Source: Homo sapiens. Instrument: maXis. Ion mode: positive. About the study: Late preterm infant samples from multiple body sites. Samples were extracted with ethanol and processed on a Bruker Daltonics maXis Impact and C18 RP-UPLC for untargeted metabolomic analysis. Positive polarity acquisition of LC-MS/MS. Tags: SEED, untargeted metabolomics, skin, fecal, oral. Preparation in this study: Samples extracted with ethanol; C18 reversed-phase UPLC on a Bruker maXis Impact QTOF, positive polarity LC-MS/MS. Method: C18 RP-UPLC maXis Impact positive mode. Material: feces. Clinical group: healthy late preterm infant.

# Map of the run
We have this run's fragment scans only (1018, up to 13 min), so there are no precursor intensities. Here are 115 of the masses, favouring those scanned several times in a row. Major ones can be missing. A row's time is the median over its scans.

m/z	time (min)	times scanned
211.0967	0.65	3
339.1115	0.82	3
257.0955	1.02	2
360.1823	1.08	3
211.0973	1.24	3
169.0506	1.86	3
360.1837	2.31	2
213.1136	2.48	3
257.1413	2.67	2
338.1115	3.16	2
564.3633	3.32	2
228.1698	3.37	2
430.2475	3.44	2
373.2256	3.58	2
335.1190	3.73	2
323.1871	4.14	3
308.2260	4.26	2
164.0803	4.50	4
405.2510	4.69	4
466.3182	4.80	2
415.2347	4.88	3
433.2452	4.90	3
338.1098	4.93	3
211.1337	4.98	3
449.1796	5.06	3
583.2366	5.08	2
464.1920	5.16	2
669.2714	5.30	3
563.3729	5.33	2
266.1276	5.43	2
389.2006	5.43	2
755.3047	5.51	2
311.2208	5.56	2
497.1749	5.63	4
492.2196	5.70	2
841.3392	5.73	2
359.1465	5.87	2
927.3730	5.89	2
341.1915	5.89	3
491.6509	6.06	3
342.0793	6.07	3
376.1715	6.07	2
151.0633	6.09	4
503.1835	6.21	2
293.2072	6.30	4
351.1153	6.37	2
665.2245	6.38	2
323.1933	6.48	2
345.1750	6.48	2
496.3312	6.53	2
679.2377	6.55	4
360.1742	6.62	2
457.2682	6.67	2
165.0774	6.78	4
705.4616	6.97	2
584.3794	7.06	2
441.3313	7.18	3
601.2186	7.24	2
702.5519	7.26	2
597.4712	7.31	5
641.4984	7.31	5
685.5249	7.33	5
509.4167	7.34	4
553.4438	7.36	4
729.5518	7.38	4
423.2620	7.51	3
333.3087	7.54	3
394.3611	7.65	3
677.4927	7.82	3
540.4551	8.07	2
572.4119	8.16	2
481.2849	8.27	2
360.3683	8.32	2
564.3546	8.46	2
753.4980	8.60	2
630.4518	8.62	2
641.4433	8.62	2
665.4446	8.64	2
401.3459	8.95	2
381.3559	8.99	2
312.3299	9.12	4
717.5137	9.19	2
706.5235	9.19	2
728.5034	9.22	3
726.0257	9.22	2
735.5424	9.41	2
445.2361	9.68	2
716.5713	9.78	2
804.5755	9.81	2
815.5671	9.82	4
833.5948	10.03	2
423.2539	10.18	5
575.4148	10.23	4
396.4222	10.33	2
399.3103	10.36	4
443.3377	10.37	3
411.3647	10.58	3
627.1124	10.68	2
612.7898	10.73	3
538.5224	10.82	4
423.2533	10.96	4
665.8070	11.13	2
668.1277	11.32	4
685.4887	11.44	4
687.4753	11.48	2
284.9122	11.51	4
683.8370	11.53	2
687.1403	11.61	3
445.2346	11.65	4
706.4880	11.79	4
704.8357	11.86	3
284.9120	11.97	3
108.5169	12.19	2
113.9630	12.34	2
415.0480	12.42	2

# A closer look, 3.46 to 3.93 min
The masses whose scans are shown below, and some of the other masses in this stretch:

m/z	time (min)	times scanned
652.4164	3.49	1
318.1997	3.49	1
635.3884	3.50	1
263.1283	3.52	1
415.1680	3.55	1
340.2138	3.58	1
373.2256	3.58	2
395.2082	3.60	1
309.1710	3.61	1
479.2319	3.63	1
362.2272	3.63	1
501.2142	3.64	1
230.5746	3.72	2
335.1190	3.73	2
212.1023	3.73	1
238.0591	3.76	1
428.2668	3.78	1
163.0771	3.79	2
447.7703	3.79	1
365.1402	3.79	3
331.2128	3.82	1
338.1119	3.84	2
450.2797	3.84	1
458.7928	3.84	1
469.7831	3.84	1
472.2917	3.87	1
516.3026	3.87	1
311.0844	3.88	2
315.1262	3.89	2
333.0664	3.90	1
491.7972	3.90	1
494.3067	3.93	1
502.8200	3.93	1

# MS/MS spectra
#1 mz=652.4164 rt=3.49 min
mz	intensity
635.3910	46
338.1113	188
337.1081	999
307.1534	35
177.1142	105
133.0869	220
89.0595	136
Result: Ion formula probably C28H62NO15+.

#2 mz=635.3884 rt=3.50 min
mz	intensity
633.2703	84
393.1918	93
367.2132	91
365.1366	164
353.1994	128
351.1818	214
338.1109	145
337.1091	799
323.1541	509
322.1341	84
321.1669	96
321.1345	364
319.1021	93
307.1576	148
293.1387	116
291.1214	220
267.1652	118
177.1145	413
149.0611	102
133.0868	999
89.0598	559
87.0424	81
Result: [M+H]+ of C28H58O15, probably HO-PEG14-OH, OCCOCCOCCOCCOCCOCCOCCOCCOCCOCCOCCOCCOCCOCCO.

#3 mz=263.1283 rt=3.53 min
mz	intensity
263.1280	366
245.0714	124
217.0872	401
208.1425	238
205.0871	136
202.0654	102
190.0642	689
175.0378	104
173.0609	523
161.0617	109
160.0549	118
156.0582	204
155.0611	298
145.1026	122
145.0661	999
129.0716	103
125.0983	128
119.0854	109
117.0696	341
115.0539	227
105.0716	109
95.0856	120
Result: Ion formula probably C15H19O4+. A better scan would help confirm this.
Peak formulas, by exact mass:
- 95.0856 C7H11+
- 105.0716 C8H9+
- 115.0539 C9H7+
- 117.0696 C9H9+
- 119.0854 C9H11+
- 129.0716 C10H9+
- 145.0661 C10H9O+
- 145.1026 C11H13+
- 156.0582 C11H8O+•
- 161.0617 C10H9O2+
- 173.0609 C11H9O2+
- 190.0642 C11H10O3+•
- 205.0871 C12H13O3+
- 217.0872 C13H13O3+
- 263.1280 precursor

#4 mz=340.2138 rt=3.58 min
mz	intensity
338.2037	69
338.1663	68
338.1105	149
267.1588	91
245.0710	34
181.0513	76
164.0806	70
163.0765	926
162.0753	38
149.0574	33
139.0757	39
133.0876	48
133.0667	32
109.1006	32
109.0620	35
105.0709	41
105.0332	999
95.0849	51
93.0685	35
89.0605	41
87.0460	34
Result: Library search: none. Tentative formulas, best first: C18H30NO5+ 0.65. Assuming C18H30NO5+: peaks explained: 267.1588 C15H23O4+, 181.0513 C9H9O4+, 163.0765 C10H11O2+, 105.0709 C8H9+, 105.0332 C7H5O+, 95.0849 C7H11+.

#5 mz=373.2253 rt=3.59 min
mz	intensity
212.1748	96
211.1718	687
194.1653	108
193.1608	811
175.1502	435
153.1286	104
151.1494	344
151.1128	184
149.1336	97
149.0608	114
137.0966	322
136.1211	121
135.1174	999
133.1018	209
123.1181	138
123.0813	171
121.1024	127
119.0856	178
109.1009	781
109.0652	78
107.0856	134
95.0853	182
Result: C19H33O7+; most likely C19H32O7 as [M+H]+. No structure assigned. Class: Fatty Acyls.
Peak formulas, by exact mass:
- 95.0853 C7H11+
- 107.0856 C8H11+
- 109.0652 C7H9O+
- 109.1009 C8H13+
- 119.0856 C9H11+
- 121.1024 C9H13+
- 123.0813 C8H11O+
- 123.1181 C9H15+
- 133.1018 C10H13+
- 135.1174 C10H15+
- 137.0966 C9H13O+
- 149.0608 C9H9O2+
- 149.1336 C11H17+
- 151.1128 C10H15O+
- 151.1494 C11H19+
- 153.1286 C10H17O+
- 175.1502 C13H19+
- 193.1608 C13H21O+
- 211.1718 C13H23O2+
Ranked candidates for C19H32O7 [M+H]+:
- CC1=CC(=O)CC(C)(C)C1CCC(C)OC1OC(CO)C(O)C(O)C1O, p=12%
- something else, p=88%

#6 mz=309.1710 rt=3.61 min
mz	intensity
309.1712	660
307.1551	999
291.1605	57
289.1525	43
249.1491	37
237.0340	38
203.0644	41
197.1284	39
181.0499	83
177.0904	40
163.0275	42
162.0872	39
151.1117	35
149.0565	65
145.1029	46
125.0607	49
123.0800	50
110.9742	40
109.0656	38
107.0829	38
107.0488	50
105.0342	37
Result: Ion formula probably C15H26NaO5+. A better scan would help confirm this. Some main peaks are unassigned, so the spectrum may be mixed.

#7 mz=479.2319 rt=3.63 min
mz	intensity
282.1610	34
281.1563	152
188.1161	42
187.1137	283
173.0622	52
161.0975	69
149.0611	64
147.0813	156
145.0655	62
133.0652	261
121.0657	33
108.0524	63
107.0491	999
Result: Tentatively OCC1OC(OC(CCc2ccc(O)cc2)CC(O)CCc2ccc(O)cc2)C(O)C(O)C1O or a related isomer (C25H34O9, [M+H]+).
Peak formulas, by exact mass:
- 107.0491 C7H7O+
- 133.0652 C9H9O+
- 145.0655 C10H9O+
- 147.0813 C10H11O+
- 149.0611 C9H9O2+
- 161.0975 C11H13O+
- 187.1137 C13H15O+
- 281.1563 C19H21O2+

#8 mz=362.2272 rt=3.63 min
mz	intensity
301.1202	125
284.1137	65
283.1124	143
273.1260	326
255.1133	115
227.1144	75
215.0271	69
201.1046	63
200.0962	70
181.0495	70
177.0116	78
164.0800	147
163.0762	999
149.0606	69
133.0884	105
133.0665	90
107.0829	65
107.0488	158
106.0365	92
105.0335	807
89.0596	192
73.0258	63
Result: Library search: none. No formula scored well. Low-mass fragments fit 89.0596 C4H9O2+. Often a marker: 89.0596 (polyethylene glycol unit); isomers are possible.

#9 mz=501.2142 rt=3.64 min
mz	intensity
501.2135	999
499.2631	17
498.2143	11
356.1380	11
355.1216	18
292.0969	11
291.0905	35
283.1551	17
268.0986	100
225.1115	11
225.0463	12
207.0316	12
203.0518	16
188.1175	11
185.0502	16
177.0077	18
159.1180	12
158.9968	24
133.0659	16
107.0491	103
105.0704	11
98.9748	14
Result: Appears at about the same time as scan 7, and together they fit one molecule, C25H34O9, as [M+H]+ there and [M+Na]+ here. So this ion is probably C25H34NaO9+.

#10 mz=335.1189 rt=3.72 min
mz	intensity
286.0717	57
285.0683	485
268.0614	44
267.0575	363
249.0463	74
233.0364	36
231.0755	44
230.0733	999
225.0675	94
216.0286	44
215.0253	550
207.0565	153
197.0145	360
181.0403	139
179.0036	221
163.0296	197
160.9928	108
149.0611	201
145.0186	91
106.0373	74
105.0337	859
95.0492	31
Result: Likely metal adduct ion.

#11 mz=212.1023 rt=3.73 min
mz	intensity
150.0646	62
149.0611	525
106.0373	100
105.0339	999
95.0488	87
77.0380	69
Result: Tentatively 2-(2-Hydroxyethoxy)ethyl benzoate, O=C(OCCOCCO)c1ccccc1 (C11H14O4, [M+H]+). Class: Benzene and substituted derivatives. The selected precursor is its M+1 isotope peak.

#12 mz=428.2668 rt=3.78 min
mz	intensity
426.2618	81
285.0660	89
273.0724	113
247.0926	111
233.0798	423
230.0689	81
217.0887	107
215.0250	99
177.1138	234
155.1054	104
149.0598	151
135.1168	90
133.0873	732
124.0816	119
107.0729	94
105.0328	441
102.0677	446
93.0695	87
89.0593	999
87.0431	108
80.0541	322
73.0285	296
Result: Ion formula probably C22H38NO7+. This spectrum alone may not be enough to confirm it.
Peak formulas, by exact mass:
- 73.0285 C3H5O2+
- 89.0593 C4H9O2+
- 93.0695 C7H9+
- 133.0873 C6H13O3+
- 135.1168 C10H15+
- 149.0598 C9H9O2+
- 177.1138 C8H17O4+
- 217.0887 C13H13O3+

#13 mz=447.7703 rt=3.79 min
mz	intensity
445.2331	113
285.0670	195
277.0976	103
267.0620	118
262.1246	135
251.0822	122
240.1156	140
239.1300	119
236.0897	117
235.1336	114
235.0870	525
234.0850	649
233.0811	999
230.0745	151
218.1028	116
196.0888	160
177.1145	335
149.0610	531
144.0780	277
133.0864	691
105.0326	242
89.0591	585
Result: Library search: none. No formula scored well. Low-mass fragments fit 89.0591 C4H9O2+. Often a marker: 89.0591 (polyethylene glycol unit); isomers are possible.

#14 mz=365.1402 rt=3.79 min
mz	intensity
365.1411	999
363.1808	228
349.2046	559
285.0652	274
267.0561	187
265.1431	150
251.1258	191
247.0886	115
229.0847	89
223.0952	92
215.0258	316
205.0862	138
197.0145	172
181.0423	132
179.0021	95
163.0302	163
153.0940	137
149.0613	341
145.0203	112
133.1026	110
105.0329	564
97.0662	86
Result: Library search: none. No formula scored well. Low-mass fragments fit 133.1026 C10H13+, 97.0662 C6H9O+.

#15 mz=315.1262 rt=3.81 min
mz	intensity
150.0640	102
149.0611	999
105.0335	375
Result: Tentatively Diethylene glycol dibenzoate, O=C(OCCOCCOC(=O)c1ccccc1)c1ccccc1 (C18H18O5, [M+H]+).
Peak formulas, by exact mass:
- 105.0335 C7H5O+
- 149.0611 C9H9O2+
Ranked candidates for C18H18O5 [M+H]+:
- Diethylene glycol dibenzoate, O=C(OCCOCCOC(=O)c1ccccc1)c1ccccc1, p=56%
- something else, p=44%

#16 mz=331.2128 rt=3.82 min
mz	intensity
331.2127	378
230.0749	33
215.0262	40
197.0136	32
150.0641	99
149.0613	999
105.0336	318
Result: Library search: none. Tentative formulas, best first: C17H31O6+ 0.40.

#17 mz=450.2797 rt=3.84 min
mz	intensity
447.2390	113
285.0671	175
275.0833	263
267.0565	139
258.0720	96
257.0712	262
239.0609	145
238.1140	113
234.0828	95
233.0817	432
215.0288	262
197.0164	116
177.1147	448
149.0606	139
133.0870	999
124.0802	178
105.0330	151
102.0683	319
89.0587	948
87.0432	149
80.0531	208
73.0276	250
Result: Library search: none. No formula scored well. Low-mass fragments fit 73.0276 C3H5O2+.

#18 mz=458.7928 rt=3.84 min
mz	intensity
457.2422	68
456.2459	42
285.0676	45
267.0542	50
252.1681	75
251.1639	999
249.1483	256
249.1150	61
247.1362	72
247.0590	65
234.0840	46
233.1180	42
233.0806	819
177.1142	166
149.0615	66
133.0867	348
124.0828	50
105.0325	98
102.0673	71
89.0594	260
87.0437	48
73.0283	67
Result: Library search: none. No formula scored well. Low-mass fragments fit 89.0594 C4H9O2+, 73.0283 C3H5O2+. Often a marker: 89.0594 (polyethylene glycol unit); isomers are possible.

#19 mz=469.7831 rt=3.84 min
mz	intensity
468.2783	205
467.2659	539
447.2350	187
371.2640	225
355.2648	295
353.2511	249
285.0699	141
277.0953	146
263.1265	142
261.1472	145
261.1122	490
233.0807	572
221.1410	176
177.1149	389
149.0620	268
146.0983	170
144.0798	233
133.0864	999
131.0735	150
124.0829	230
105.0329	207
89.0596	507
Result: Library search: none. No formula scored well. Low-mass fragments fit 146.0983 C10H12N+, 89.0596 C4H9O2+. Often a marker: 89.0596 (polyethylene glycol unit); isomers are possible.

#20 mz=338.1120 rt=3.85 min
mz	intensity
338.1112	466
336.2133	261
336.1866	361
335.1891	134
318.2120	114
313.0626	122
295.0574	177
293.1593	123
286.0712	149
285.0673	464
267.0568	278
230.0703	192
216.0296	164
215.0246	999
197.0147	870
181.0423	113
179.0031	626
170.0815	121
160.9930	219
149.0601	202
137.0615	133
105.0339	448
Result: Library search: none. No formula scored well. Low-mass fragments fit 137.0615 C8H9O2+.

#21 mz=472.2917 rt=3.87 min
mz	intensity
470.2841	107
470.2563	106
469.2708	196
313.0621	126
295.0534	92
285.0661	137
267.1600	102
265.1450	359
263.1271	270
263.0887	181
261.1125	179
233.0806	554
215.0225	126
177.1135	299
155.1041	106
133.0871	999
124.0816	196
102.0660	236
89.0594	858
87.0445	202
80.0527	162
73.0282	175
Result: Ion formula probably C24H42NO8+. A better scan would help confirm this.
Peak formulas, by exact mass:
- 73.0282 C3H5O2+
- 87.0445 C4H7O2+
- 89.0594 C4H9O2+
- 133.0871 C6H13O3+
- 177.1135 C8H17O4+
- 233.0806 C13H13O4+
- 265.1450 C15H21O4+
- 267.1600 C15H23O4+

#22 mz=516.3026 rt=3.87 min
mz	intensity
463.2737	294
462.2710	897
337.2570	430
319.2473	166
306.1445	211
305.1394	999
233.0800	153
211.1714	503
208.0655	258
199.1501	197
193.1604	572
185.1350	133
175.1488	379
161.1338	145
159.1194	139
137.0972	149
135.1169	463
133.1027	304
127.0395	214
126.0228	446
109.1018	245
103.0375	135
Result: Ion formula C26H46NO7S+; adduct and structure open. Class: Steroids and steroid derivatives.
Peak formulas, by exact mass:
- 109.1018 C8H13+
- 126.0228 C2H8NO3S+
- 127.0395 C6H7O3+
- 133.1027 C10H13+
- 135.1169 C10H15+
- 137.0972 C9H13O+
- 161.1338 C12H17+
- 175.1488 C13H19+
- 193.1604 C13H21O+
- 199.1501 C15H19+
- 208.0655 C7H14NO4S+
- 211.1714 C13H23O2+
- 337.2570 C21H37OS+
- 462.2710 C26H40NO4S+

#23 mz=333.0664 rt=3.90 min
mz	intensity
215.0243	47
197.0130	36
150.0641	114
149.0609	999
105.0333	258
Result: [M+Na]+ of C12H14N4O4S, probably Sulfadimethoxine, COc1cc(NS(=O)(=O)c2ccc(N)cc2)nc(OC)n1. Class: Benzene and substituted derivatives. Another ion of the same compound would help confirm this.
Peak formulas, by exact mass:
- 105.0333 C7H5O+
- 149.0609 C9H9O2+
- 215.0243 C6H7N4O3S+

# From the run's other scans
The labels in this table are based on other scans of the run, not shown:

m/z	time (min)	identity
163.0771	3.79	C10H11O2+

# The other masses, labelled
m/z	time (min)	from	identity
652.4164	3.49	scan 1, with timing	probably [M+NH4]+ of the molecule that gives 635.3884 (likely HO-PEG14-OH), usually a lab contaminant
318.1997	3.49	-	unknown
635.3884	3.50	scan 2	likely HO-PEG14-OH, C28H58O15 [M+H]+, usually a lab contaminant
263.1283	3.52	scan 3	tentatively C15H19O4+
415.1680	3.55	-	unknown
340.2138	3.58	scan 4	unknown
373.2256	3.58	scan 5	probably C19H32O7 [M+H]+
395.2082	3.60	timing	probably [M+Na]+ of the molecule that gives 373.2256 (C19H32O7)
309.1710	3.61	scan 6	tentatively C15H26NaO5+ (the spectrum may be mixed)
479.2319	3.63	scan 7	tentatively OCC1OC(OC(CCc2ccc(O)cc2)CC(O)CCc2ccc(O)cc2)C(O)C(O)C1O or an isomer, C25H34O9 [M+H]+
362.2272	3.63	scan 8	unknown
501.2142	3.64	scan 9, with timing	probably [M+Na]+ of the molecule that gives 479.2319 (C25H34O9)
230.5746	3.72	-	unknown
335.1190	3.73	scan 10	probably a metal adduct ion
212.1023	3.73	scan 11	perhaps an isotope peak of C11H15O4+
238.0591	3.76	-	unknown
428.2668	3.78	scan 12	tentatively C22H38NO7+, in a PEG-type series, so probably a contaminant
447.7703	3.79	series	probably a PEG-type polymer or detergent, in a series 44.026 Da apart in neutral mass
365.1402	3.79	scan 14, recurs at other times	unknown (perhaps background, or a peak's tail)
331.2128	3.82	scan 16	unknown
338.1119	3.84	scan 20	unknown
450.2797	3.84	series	probably a PEG-type polymer or detergent, in a series 44.026 Da apart in neutral mass
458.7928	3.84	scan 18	unknown
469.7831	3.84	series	probably a PEG-type polymer or detergent, in a series 44.026 Da apart in neutral mass
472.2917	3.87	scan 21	tentatively C24H42NO8+, in a PEG-type series, so probably a contaminant
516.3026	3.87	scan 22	C26H46NO7S+
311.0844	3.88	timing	probably [M+H]+ of the molecule that gives 333.0664 (likely Sulfadimethoxine), often an added standard
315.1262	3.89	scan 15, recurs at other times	tentatively Diethylene glycol dibenzoate, C18H18O5 [M+H]+, usually a lab contaminant (perhaps background, or a peak's tail)
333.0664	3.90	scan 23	likely Sulfadimethoxine, C12H14N4O4S [M+Na]+, often an added standard
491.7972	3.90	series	probably a PEG-type polymer or detergent, in a series 44.026 Da apart in neutral mass
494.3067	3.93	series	probably a PEG-type polymer or detergent, in a series 44.026 Da apart in neutral mass
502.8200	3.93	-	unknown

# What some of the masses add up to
- At 3.50 min, 2 masses probably come from one molecule, likely HO-PEG14-OH (C28H58O15), usually a lab contaminant: 635.3884 [M+H]+ and 652.4164 [M+NH4]+.
- At 3.58 min, 2 masses probably come from one molecule, C19H32O7: 373.2256 [M+H]+ and 395.2082 [M+Na]+.
- At 3.63 min, 2 masses probably come from one molecule, tentatively OCC1OC(OC(CCc2ccc(O)cc2)CC(O)CCc2ccc(O)cc2)C(O)C(O)C1O or an isomer (C25H34O9): 479.2319 [M+H]+ and 501.2142 [M+Na]+.
- At 3.90 min, 2 masses probably come from one molecule, likely Sulfadimethoxine (C12H14N4O4S), often an added standard: 333.0664 [M+Na]+ and 311.0844 [M+H]+.